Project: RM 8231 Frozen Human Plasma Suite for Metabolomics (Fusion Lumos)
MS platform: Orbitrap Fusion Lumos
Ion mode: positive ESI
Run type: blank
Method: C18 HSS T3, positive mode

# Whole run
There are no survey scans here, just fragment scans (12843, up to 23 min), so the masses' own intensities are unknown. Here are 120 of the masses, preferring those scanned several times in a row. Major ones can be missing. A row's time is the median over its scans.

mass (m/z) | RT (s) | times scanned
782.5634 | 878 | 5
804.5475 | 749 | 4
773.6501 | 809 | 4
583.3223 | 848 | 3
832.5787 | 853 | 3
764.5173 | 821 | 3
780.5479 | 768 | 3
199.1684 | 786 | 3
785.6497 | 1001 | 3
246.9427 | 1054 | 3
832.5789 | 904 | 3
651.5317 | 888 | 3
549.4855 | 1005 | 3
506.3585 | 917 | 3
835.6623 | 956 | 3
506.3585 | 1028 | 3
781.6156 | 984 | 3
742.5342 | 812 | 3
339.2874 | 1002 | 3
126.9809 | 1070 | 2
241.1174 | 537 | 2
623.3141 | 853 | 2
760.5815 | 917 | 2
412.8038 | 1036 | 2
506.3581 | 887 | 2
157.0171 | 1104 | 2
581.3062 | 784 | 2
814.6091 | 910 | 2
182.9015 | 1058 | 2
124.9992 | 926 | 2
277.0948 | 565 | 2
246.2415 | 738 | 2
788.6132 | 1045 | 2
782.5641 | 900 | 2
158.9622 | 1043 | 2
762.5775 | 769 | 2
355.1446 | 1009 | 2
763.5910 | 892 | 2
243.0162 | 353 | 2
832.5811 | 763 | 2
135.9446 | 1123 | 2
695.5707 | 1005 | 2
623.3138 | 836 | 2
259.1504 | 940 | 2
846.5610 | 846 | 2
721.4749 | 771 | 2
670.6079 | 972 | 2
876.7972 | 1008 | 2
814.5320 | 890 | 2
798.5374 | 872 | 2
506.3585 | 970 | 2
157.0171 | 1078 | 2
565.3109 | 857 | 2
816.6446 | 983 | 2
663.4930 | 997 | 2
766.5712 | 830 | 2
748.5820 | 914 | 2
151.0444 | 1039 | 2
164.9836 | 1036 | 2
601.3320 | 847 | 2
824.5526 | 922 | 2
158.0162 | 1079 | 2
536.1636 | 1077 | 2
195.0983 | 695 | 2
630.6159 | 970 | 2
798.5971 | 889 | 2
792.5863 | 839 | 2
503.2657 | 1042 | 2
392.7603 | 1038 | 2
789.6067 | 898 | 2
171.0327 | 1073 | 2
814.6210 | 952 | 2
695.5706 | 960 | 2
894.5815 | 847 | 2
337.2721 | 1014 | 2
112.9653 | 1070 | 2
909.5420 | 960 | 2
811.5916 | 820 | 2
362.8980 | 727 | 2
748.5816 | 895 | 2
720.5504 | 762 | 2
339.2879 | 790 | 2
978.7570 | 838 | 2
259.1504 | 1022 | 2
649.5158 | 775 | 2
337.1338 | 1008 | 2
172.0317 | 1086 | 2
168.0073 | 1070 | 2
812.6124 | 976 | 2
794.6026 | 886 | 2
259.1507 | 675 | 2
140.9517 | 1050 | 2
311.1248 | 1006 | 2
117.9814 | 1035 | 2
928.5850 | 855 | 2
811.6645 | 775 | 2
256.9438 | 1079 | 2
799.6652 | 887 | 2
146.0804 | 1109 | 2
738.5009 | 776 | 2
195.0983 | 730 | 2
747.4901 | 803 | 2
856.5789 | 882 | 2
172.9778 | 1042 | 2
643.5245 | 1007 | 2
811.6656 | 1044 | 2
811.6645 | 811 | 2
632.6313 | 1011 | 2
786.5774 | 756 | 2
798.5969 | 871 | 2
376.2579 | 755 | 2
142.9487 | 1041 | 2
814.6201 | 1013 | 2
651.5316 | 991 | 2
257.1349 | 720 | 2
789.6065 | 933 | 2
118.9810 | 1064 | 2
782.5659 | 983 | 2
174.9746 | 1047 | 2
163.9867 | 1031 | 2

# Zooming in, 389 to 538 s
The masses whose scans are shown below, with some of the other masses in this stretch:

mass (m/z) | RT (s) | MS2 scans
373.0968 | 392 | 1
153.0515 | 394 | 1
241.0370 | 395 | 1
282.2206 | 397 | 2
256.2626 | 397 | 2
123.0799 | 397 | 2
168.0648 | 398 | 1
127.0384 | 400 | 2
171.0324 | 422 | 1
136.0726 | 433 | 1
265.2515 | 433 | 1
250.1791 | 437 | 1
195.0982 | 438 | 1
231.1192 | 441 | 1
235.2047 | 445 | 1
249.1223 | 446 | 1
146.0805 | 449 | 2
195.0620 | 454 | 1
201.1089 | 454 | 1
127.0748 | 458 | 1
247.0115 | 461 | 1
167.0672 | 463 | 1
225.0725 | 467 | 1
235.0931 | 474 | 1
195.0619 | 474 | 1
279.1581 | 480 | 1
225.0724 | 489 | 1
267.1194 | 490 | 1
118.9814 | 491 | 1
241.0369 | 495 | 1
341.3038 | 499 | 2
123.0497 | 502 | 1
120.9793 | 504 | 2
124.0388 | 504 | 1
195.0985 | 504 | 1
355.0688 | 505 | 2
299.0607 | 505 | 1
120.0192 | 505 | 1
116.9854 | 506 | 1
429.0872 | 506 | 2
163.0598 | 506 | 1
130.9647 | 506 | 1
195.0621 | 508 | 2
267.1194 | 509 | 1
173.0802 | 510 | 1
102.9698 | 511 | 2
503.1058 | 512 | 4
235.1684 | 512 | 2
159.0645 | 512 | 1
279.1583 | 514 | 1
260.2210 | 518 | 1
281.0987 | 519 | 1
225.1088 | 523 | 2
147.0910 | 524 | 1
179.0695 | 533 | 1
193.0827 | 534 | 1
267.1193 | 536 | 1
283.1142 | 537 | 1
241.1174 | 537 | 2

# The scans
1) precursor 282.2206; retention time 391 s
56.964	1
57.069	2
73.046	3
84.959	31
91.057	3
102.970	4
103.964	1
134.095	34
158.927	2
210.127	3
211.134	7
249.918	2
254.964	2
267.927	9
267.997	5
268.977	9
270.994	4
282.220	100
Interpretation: Composition C20H28N+; not identified further.

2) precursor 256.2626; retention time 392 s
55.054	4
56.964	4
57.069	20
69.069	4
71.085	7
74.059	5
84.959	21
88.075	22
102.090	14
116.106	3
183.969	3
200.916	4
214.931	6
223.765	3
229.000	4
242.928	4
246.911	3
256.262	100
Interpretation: [M+H]+ of C16H33NO; probably Palmitamide, CCCCCCCCCCCCCCCC(N)=O or a near isomer. Confidence 0.76. Class: Fatty Acyls.
Peaks:
55.054: C4H7+
57.069: C4H9+ (loss of C12H25NO)
69.069: C5H9+ (loss of C11H25NO)
71.085: C5H11+ (loss of C11H23NO)
74.059: C3H8NO+ (loss of C13H26)
88.075: C4H10NO+ (loss of C12H24)
102.090: C5H12NO+ (loss of C11H22)
116.106: C6H14NO+ (loss of C10H20)
256.262: C16H34NO+ (precursor)
Ranked candidates for C16H33NO [M+H]+:
Palmitamide, CCCCCCCCCCCCCCCC(N)=O: 44%
something else: 56%

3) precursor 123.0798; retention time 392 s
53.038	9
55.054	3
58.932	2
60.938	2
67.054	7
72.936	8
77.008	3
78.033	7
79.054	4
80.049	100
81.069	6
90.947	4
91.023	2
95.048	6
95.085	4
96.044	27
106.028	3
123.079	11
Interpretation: Tentative composition C8H11O+. Another ion of the same compound would help confirm this. Much of the strong signal is not assigned to this ion.

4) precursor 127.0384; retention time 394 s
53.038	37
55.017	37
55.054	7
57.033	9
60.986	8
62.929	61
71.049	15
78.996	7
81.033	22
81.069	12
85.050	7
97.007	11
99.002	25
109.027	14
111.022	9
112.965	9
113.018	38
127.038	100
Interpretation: Tentative composition C6H7O3+.

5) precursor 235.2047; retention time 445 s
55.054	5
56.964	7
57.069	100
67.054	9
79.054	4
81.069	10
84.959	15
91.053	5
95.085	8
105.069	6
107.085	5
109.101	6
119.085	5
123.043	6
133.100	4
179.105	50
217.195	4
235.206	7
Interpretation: C16H27O+; most likely C16H26O as [M+H]+. No structure assigned. Confidence 0.93. Class: Benzene and substituted derivatives.
Peaks:
55.054: C4H7+ (loss of C12H20O)
57.069: C4H9+ (loss of C12H18O)
67.054: C5H7+ (loss of C11H20O)
81.069: C6H9+ (loss of C10H18O)
91.053: C7H7+ (loss of C9H20O)
95.085: C7H11+ (loss of C9H16O)
105.069: C8H9+ (loss of C8H18O)
107.085: C8H11+ (loss of C8H16O)
109.101: C8H13+ (loss of C8H14O)
119.085: C9H11+ (loss of C7H16O)
133.100: C10H13+ (loss of C6H14O)
235.206: C16H27O+ (precursor)

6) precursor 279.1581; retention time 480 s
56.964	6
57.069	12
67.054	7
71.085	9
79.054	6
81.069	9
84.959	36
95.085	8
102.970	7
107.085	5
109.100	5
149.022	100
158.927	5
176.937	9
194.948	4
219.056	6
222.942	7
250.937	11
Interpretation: C16H23O4+; most likely C16H22O4 as [M+H]+. No structure assigned. Confidence 0.96. Class: Benzene and substituted derivatives.
Peaks:
57.069: C4H9+
67.054: C5H7+
71.085: C5H11+
79.054: C6H7+
81.069: C6H9+ (loss of C10H14O4)
95.085: C7H11+ (loss of C9H12O4)
107.085: C8H11+ (loss of C8H12O4)
109.100: C8H13+ (loss of C8H10O4)
149.022: C8H5O3+ (loss of C8H18O)
Ranked candidates for C16H22O4 [M+H]+:
Octyl hydrogen phthalate, CCCCCCCCOC(=O)c1ccccc1C(=O)O: 12%
Dibutyl phthalate, CCCCOC(=O)c1ccccc1C(=O)OCCCC: 7%
Diisobutyl phthalate, CC(C)COC(=O)c1ccccc1C(=O)OCC(C)C: 5%
Butyl isobutyl phthalate, CCCCOC(=O)c1ccccc1C(=O)OCC(C)C: 3%
something else: 73%

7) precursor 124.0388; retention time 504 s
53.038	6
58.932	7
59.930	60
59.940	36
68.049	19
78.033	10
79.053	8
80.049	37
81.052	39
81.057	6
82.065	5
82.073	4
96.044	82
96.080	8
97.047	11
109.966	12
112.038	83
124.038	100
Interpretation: C6H6NO2+; most likely C6H5NO2 as [M+H]+. No structure assigned. Confidence 0.72.
Peaks:
53.038: C4H5+ (loss of C2HNO2)
68.049: C4H6N+ (loss of C2O2)
78.033: C5H4N+ (loss of CH2O2)
80.049: C5H6N+ (loss of CO2)
96.044: C5H6NO+ (loss of CO)
124.038: C6H6NO2+ (precursor)
Ranked candidates for C6H5NO2 [M+H]+:
nicotinic acid, O=C(O)c1cccnc1: 22%
5-hydroxypyridine-2-carbaldehyde, O=Cc1ccc(O)cn1: 11%
something else: 67%

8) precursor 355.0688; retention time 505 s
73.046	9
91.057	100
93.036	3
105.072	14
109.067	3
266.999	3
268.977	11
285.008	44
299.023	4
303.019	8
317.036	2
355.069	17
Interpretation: Reads as siloxane background ion. Confidence 0.95.

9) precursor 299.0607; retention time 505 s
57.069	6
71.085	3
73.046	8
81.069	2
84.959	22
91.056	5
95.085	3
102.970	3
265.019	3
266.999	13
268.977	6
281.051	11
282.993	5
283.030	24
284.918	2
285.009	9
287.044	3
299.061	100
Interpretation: Low-mass fragments fit 95.085 C7H11+, 81.069 C6H9+, 71.085 C5H11+, 57.069 C4H9+.

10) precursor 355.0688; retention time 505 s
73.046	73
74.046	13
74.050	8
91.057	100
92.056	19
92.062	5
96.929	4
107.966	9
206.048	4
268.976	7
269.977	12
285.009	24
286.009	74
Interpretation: Reads as metal adduct ion. This scan alone may not settle the call. Confidence 0.95.

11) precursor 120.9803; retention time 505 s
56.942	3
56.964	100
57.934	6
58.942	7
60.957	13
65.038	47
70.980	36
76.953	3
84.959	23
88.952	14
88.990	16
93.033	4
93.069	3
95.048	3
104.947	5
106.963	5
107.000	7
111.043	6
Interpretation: Reads as inorganic or metal-containing ion. Confidence 0.80.

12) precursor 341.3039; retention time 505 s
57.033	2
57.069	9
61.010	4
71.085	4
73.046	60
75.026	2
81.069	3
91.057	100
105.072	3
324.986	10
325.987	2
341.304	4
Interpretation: Composition C21H41O3+; not identified further. This scan alone may not settle the call. Much of the strong signal is not assigned to this ion.

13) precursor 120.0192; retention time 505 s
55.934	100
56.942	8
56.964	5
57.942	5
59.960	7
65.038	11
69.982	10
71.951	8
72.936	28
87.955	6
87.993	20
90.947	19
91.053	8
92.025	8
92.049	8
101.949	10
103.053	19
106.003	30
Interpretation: Neutral losses: CH4O to 87.993. Low-mass fragments fit 65.038 C5H5+.

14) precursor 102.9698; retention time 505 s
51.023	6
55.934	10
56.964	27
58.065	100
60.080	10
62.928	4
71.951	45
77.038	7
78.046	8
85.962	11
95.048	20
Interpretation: Likely calcium adduct ion: CaCH3O3+. This scan alone may not settle the call. Confidence 0.89.

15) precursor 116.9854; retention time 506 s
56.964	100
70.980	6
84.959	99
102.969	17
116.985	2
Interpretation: Reads as inorganic or metal-containing ion. Confidence 0.80.

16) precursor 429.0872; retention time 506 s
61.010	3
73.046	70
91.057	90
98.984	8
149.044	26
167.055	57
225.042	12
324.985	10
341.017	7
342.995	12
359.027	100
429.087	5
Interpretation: Reads as siloxane background ion. Confidence 0.95.

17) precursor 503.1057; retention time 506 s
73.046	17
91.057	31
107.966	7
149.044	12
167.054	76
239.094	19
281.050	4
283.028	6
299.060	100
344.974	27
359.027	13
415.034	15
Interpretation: Reads as siloxane background ion. Confidence 0.95.

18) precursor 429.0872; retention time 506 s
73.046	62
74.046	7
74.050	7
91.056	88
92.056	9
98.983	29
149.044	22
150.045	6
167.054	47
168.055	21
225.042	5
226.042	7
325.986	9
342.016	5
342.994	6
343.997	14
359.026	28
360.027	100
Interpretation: Reads as siloxane background ion. This scan alone may not settle the call. Confidence 0.93.

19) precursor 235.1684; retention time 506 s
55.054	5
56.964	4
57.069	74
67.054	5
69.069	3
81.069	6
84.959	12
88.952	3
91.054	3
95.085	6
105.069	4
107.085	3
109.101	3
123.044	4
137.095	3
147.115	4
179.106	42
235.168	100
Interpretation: [M+H]+ of C15H22O2; a weak lead is 3,5-Ditert-butyl-4-hydroxybenzaldehyde, CC(C)(C)c1cc(C=O)cc(C(C)(C)C)c1O or something close to it. Confidence 0.53.
Peaks:
55.054: C4H7+ (loss of C11H16O2)
57.069: C4H9+ (loss of C11H14O2)
67.054: C5H7+ (loss of C10H16O2)
81.069: C6H9+ (loss of C9H14O2)
95.085: C7H11+ (loss of C8H12O2)
105.069: C8H9+ (loss of C7H14O2)
107.085: C8H11+ (loss of C7H12O2)
109.101: C8H13+ (loss of C7H10O2)
123.044: C7H7O2+ (loss of C8H16)
137.095: C9H13O+ (loss of C6H10O)
147.115: C11H15+ (loss of C4H8O2)
179.106: C11H15O2+ (loss of C4H8)
235.168: C15H23O2+ (precursor)
Ranked candidates for C15H22O2 [M+H]+:
3,5-Ditert-butyl-4-hydroxybenzaldehyde, CC(C)(C)c1cc(C=O)cc(C(C)(C)C)c1O: 36%
3,5-Di-tert-butylsalicylaldehyde, CC(C)(C)c1cc(C=O)c(O)c(C(C)(C)C)c1: 12%
something else: 52%

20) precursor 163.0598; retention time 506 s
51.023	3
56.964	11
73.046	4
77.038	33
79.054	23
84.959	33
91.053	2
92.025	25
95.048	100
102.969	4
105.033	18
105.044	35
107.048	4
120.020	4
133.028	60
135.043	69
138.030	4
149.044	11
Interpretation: Tentative composition C6H11O5+. Another ion of the same compound would help confirm this.

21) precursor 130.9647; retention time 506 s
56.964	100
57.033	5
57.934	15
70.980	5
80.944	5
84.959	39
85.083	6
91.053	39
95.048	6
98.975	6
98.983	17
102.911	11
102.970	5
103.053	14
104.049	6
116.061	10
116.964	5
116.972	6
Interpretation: Likely calcium adduct ion: CaC2H3O4+. Confidence 0.85.

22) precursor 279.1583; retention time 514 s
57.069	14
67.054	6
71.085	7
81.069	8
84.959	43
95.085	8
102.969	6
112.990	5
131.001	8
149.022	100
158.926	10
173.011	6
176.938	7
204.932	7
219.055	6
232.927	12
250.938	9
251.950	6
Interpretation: C16H23O4+; most likely C16H22O4 as [M+H]+. No structure assigned. Confidence 0.90. Class: Benzene and substituted derivatives.
Peaks:
57.069: C4H9+
67.054: C5H7+
71.085: C5H11+
81.069: C6H9+ (loss of C10H14O4)
95.085: C7H11+ (loss of C9H12O4)
149.022: C8H5O3+ (loss of C8H18O)
Ranked candidates for C16H22O4 [M+H]+:
Octyl hydrogen phthalate, CCCCCCCCOC(=O)c1ccccc1C(=O)O: 10%
Dibutyl phthalate, CCCCOC(=O)c1ccccc1C(=O)OCCCC: 7%
Diisobutyl phthalate, CC(C)COC(=O)c1ccccc1C(=O)OCC(C)C: 6%
Butyl isobutyl phthalate, CCCCOC(=O)c1ccccc1C(=O)OCC(C)C: 3%
something else: 74%

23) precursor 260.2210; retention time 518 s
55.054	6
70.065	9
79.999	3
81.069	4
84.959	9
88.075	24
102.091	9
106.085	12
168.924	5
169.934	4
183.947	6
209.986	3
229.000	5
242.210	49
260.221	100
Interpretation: Composition C14H30NO3+; not identified further. Confidence 1.00.
Peaks:
55.054: C4H7+
81.069: C6H9+
242.210: C14H28NO2+ (loss of H2O)
260.221: C14H30NO3+ (precursor)

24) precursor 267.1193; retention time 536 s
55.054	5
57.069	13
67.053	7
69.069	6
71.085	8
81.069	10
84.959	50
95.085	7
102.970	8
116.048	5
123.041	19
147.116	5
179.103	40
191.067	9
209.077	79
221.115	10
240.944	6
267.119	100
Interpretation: C12H20NaO5+; most likely C12H20O5 as [M+Na]+. No structure assigned. Confidence 0.91.
Peaks:
55.054: C4H7+
57.069: C4H9+
67.053: C5H7+
69.069: C5H9+ (loss of C7H11NaO5)
71.085: C5H11+ (loss of C7H9NaO5)
81.069: C6H9+ (loss of C6H11NaO5)
95.085: C7H11+ (loss of C5H9NaO5)
123.041: C5H8NaO2+ (loss of C7H12O3)
147.116: C11H15+
179.103: C9H16NaO2+ (loss of C3H4O3)
191.067: C9H12NaO3+ (loss of C3H8O2)
209.077: C9H14NaO4+ (loss of C3H6O)
267.119: C12H20NaO5+ (precursor)

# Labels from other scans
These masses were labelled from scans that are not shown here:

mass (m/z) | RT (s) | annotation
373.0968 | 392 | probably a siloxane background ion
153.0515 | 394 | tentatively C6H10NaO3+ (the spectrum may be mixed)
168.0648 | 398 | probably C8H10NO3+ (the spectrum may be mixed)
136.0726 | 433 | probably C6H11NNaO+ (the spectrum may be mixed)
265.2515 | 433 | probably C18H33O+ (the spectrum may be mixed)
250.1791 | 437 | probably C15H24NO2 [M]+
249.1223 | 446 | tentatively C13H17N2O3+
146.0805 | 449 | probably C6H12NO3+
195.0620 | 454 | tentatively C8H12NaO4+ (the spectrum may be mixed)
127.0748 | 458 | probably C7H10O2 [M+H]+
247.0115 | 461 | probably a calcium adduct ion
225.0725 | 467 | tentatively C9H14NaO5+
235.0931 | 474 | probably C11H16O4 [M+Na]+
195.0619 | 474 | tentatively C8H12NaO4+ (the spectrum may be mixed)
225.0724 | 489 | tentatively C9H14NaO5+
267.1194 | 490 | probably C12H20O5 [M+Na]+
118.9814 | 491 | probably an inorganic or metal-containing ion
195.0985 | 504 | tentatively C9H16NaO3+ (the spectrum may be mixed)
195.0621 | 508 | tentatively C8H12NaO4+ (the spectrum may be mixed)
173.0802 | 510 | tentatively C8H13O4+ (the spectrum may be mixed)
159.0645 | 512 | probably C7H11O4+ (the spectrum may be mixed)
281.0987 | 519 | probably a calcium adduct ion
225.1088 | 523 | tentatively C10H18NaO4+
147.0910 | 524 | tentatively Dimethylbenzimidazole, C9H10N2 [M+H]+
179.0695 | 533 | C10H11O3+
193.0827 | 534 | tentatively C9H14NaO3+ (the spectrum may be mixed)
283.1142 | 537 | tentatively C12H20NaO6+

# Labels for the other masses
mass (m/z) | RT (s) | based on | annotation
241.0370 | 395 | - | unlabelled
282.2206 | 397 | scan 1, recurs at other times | probably C20H28N+ (perhaps background, or a peak's tail)
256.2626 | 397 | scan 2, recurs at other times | likely Palmitamide or an isomer, C16H33NO [M+H]+, usually a lab contaminant (perhaps background, or a peak's tail)
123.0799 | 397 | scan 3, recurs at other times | tentatively C8H11O+ (the spectrum may be mixed) (perhaps background, or a peak's tail)
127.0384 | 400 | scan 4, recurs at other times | tentatively C6H7O3+ (perhaps background, or a peak's tail)
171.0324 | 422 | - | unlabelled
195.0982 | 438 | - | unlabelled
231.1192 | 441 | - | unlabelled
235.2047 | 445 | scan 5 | probably C16H26O [M+H]+
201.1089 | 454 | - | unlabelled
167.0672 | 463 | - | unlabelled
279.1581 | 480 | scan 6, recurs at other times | probably C16H22O4 [M+H]+ (perhaps background, or a peak's tail)
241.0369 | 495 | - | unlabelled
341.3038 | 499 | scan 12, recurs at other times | probably C21H41O3+ (the spectrum may be mixed) (perhaps background, or a peak's tail)
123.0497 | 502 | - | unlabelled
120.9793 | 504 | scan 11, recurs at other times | probably an inorganic or metal-containing ion (perhaps background, or a peak's tail)
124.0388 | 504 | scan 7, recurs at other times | probably C6H5NO2 [M+H]+ (perhaps background, or a peak's tail)
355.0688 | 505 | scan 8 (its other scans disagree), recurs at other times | probably a siloxane background ion (perhaps background, or a peak's tail)
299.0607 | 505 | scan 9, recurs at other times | unlabelled (perhaps background, or a peak's tail)
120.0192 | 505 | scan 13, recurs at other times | unlabelled (perhaps background, or a peak's tail)
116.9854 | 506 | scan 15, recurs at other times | probably an inorganic or metal-containing ion (perhaps background, or a peak's tail)
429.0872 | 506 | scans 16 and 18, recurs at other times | probably a siloxane background ion (perhaps background, or a peak's tail)
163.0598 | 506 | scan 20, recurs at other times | tentatively C6H11O5+ (perhaps background, or a peak's tail)
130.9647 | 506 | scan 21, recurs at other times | probably a calcium adduct ion (perhaps background, or a peak's tail)
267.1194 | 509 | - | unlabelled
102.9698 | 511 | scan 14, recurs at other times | probably a calcium adduct ion (perhaps background, or a peak's tail)
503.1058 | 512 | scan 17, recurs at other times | probably a siloxane background ion (perhaps background, or a peak's tail)
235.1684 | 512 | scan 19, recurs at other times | tentatively 3,5-Ditert-butyl-4-hydroxybenzaldehyde or an isomer, C15H22O2 [M+H]+, usually a lab contaminant (perhaps background, or a peak's tail)
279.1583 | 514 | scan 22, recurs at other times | probably C16H22O4 [M+H]+ (perhaps background, or a peak's tail)
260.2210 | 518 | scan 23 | C14H30NO3+
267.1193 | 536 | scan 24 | probably C12H20O5 [M+Na]+
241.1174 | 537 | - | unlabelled